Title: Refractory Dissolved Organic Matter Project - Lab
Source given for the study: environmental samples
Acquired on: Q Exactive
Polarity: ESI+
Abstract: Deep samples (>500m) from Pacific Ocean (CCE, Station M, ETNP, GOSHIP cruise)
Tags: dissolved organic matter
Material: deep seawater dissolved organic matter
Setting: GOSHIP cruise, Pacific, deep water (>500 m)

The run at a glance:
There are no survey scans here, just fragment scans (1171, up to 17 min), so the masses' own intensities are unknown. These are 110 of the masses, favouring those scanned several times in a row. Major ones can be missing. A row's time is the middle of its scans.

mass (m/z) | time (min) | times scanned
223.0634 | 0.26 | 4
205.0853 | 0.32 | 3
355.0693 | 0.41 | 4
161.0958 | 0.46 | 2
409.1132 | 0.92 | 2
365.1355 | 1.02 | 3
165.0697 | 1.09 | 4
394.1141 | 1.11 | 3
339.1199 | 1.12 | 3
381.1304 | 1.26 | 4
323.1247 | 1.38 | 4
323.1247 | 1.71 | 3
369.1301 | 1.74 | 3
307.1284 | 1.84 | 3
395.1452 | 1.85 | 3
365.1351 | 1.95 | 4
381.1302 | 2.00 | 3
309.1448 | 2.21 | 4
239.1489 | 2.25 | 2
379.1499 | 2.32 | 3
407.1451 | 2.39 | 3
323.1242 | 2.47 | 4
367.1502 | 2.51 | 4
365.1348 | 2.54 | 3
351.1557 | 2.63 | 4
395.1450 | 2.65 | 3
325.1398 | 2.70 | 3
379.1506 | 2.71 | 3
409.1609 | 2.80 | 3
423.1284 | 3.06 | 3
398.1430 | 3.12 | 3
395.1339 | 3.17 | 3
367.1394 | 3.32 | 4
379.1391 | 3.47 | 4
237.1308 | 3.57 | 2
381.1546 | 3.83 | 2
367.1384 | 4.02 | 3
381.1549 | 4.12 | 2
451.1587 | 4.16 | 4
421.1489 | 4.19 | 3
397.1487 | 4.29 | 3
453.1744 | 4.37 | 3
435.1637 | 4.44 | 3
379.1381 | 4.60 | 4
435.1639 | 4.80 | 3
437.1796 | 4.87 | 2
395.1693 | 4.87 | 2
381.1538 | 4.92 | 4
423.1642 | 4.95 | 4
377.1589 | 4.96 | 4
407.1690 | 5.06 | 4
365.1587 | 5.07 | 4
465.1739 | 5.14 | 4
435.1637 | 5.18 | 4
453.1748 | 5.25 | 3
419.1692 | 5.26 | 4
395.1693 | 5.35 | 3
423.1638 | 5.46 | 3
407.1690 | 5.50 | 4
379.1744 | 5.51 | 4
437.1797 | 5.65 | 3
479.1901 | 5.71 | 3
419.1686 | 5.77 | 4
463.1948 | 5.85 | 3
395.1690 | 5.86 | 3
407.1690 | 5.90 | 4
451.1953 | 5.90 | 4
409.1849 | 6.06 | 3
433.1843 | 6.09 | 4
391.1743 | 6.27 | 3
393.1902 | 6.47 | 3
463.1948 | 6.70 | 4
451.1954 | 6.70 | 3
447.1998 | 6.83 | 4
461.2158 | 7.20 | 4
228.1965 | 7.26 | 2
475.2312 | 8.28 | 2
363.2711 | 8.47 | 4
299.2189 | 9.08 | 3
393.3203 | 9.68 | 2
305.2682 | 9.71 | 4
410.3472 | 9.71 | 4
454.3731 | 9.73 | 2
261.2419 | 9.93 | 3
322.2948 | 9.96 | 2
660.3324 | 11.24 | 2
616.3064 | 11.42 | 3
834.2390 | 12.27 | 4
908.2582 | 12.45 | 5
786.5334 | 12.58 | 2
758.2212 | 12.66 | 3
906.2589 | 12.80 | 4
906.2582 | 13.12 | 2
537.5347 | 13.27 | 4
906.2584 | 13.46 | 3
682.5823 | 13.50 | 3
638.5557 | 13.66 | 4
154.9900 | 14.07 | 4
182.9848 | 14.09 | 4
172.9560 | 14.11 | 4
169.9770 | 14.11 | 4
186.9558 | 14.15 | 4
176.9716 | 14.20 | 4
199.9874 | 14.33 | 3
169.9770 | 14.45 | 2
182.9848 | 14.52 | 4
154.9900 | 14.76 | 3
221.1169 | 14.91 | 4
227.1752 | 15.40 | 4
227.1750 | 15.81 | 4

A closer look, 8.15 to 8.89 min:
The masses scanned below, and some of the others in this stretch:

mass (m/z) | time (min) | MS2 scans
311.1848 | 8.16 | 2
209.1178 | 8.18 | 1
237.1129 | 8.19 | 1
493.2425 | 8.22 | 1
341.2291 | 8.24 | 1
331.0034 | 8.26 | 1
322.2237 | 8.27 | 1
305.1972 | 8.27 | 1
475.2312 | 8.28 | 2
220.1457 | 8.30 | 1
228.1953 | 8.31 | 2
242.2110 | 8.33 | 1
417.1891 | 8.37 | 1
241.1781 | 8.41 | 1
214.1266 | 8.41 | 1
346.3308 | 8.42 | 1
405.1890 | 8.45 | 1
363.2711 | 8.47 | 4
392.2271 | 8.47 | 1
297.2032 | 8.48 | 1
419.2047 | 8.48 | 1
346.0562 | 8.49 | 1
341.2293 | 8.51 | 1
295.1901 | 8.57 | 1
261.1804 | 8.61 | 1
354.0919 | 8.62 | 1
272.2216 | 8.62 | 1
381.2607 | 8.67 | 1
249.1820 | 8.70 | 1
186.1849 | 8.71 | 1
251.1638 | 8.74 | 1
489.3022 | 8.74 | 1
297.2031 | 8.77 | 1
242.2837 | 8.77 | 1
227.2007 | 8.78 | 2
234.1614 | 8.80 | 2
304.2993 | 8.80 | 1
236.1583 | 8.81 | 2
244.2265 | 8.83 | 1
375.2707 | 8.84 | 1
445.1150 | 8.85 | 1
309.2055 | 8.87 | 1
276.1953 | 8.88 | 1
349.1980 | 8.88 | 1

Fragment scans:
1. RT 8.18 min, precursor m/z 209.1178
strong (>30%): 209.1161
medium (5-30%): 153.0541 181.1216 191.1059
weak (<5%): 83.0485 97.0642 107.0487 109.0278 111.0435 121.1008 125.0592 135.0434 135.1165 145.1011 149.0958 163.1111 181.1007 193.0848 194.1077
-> Ion formula C12H17O3+; adduct and structure open.

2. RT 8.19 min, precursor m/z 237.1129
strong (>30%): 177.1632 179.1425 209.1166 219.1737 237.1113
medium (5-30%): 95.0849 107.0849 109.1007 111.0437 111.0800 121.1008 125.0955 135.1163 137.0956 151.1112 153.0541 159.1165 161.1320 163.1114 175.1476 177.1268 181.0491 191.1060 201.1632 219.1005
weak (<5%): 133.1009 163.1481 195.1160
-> Ion formula C13H17O4+; adduct and structure open.

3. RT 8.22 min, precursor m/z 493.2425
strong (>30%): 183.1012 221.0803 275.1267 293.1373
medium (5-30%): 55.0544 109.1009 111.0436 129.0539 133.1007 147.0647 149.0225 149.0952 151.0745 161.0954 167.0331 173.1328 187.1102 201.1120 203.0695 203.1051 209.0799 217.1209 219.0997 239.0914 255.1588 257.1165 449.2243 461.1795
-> Ion formula probably C26H37O9+. This ion alone may not settle the call.

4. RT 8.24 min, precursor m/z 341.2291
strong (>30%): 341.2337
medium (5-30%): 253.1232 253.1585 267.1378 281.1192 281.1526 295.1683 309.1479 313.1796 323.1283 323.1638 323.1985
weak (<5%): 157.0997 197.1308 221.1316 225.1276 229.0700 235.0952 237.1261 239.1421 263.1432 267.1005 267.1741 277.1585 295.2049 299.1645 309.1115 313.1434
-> Formula: undetermined. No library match.

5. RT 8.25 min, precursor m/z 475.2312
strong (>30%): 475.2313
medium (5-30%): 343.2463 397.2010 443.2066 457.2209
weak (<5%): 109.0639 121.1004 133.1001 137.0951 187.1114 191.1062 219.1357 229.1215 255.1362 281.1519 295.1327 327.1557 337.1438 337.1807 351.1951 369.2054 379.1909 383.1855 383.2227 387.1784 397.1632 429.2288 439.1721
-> Ion formula C26H35O8+; adduct and structure open.

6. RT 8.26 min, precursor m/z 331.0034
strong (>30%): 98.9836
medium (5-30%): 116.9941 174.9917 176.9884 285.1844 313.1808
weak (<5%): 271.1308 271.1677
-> Candidate ion formulas, none certain: C7H9N4NaO8P+, score 0.12. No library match.

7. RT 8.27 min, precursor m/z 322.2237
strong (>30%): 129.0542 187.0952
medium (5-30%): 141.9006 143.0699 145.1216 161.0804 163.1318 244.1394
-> By mass alone: 161.0804 C7H13O4+, 145.1216 C8H17O2+. Formula: undetermined. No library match.

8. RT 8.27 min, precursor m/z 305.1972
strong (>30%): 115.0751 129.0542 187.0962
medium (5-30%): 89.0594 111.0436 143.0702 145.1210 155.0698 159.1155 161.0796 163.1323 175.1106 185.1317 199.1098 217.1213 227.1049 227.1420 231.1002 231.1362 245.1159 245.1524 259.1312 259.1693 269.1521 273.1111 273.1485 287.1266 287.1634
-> Ion C15H29O6+, likely [M+H]+ of C15H28O6; structure open. Class: Fatty Acyls.

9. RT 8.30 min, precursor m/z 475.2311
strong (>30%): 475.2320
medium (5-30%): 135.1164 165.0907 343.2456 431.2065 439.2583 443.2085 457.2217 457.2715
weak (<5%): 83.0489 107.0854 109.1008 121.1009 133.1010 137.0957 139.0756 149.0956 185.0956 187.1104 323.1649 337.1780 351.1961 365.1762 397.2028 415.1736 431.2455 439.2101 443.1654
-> Precursor loses 2 H2O to 439.2101. Ion formula probably C26H35O8+.

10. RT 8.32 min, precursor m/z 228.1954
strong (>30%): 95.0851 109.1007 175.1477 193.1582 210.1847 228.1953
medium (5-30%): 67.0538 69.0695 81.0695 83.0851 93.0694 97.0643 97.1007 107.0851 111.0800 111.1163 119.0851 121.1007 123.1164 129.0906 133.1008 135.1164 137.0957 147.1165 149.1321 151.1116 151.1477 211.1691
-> Ion formula C13H26NO2+; adduct and structure open. Class: Fatty Acyls.

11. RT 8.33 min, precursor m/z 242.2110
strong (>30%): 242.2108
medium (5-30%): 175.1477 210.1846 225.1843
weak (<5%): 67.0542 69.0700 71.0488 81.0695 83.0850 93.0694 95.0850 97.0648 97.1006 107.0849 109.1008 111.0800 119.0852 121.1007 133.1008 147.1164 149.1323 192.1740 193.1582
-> Ion formula C14H28NO2+; adduct and structure open.

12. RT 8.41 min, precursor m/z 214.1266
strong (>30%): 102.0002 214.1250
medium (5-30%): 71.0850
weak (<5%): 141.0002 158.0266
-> [M+H]+ of C11H19NOS: Octhilinone, CCCCCCCCn1sccc1=O.
Candidates for C11H19NOS [M+H]+, with the chance of each:
Octhilinone, CCCCCCCCn1sccc1=O: 0.96
other: 0.04

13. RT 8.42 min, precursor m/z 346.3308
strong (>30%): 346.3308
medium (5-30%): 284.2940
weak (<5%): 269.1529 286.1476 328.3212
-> Ion C20H44NO3+, likely [M+H]+ of C20H43NO3; structure open.

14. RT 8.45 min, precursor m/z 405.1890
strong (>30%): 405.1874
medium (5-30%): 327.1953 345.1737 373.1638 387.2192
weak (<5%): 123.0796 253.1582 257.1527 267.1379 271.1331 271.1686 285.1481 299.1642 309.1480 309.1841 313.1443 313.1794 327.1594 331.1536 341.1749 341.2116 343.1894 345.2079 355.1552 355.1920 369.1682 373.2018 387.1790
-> Precursor loses 2 H2O to 369.1682. Ion C22H29O7+, likely [M+H]+ of C22H28O7; structure open. This scan alone may not settle the call.

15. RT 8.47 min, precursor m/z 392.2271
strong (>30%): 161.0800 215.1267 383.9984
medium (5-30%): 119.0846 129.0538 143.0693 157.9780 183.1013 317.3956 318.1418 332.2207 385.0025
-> Ion formula probably C18H34NO8+.

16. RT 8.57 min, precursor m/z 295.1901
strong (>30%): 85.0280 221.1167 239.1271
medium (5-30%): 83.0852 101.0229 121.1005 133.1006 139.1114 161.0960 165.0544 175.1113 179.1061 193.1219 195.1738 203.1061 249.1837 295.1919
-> Ion formula C17H27O4+; adduct and structure open.

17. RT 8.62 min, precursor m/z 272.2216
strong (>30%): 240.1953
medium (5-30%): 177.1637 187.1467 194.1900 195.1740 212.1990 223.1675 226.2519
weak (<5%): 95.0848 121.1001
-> Ion C15H30NO3+, likely [M+H]+ of C15H29NO3; structure open.

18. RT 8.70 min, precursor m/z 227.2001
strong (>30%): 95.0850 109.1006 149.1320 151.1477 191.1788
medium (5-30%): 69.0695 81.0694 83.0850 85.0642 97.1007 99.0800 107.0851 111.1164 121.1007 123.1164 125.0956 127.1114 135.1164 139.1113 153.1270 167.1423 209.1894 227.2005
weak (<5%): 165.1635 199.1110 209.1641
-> Ion formula C14H27O2+; adduct and structure open.

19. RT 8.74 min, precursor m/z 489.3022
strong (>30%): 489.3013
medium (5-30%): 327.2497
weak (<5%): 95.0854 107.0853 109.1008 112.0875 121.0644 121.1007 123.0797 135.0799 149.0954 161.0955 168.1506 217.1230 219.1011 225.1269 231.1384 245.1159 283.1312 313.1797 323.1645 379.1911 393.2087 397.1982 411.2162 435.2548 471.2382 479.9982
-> Precursor loses C6H10O5 to 327.2497. By mass alone: 135.0799 C9H11O+, 123.0797 C8H11O+, 121.1007 C9H13+, 121.0644 C8H9O+, 109.1008 C8H13+. Formula: undetermined. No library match.

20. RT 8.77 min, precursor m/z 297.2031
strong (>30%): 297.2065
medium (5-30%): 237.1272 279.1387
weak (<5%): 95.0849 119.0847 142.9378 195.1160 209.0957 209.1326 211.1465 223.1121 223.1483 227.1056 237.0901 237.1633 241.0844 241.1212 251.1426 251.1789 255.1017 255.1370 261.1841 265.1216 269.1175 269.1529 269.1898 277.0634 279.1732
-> By mass alone: 95.0849 C7H11+. Formula: undetermined. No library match.

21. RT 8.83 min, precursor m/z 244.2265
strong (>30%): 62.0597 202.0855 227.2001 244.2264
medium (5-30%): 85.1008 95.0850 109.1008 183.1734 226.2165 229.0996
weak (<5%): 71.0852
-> Lipid: NAE 12:0 (C14H29NO2, [M+H]+).

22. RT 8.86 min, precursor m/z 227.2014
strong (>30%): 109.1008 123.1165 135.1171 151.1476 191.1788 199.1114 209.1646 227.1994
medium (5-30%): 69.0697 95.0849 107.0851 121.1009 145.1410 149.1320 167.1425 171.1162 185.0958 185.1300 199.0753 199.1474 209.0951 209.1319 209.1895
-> Comes out with scan 21, and together they fit one molecule, C14H29NO2, as [M+H]+ there and [M+H-NH3]+ here. That would make the ion C14H27O2+.

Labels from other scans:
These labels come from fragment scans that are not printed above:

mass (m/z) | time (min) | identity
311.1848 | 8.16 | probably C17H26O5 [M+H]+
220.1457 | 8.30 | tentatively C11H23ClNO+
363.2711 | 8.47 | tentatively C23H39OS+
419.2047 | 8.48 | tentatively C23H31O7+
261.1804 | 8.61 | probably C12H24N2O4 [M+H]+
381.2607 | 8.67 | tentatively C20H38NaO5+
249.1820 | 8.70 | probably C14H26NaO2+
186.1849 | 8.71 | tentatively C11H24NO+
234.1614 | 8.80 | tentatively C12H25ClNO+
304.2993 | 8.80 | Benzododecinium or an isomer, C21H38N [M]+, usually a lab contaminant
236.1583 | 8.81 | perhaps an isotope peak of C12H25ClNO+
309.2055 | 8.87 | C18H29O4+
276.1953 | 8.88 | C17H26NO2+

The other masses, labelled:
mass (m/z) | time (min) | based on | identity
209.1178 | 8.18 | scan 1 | C12H17O3+
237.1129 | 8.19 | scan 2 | C13H17O4+
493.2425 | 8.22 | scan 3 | tentatively C26H37O9+
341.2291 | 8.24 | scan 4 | unassigned
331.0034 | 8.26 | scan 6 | unassigned
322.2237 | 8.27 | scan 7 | unassigned
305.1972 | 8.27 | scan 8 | probably C15H28O6 [M+H]+
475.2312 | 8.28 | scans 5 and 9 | C26H35O8+
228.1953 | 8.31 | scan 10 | C13H26NO2+
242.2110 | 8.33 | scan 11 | C14H28NO2+
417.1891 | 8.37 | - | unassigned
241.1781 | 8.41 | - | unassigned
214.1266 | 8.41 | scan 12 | Octhilinone, C11H19NOS [M+H]+, usually a lab contaminant
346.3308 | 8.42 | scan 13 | probably C20H43NO3 [M+H]+
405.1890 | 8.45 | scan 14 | probably C22H28O7 [M+H]+
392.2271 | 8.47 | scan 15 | tentatively C18H34NO8+
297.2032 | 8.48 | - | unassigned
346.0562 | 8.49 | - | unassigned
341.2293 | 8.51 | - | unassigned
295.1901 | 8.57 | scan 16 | C17H27O4+
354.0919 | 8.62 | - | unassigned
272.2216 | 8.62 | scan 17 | probably C15H29NO3 [M+H]+
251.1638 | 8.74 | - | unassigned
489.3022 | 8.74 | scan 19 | unassigned
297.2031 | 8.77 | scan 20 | unassigned
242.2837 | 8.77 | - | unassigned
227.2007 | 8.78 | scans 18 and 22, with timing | probably [M+H-NH3]+ of the molecule that gives 244.2265 (NAE 12:0)
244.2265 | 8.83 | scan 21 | NAE 12:0, C14H29NO2 [M+H]+
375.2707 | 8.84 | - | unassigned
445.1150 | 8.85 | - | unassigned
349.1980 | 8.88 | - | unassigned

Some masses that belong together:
- At 8.83 min, 2 masses probably come from one molecule, NAE 12:0 (C14H29NO2): 244.2265 [M+H]+ and 227.2007 [M+H-NH3]+.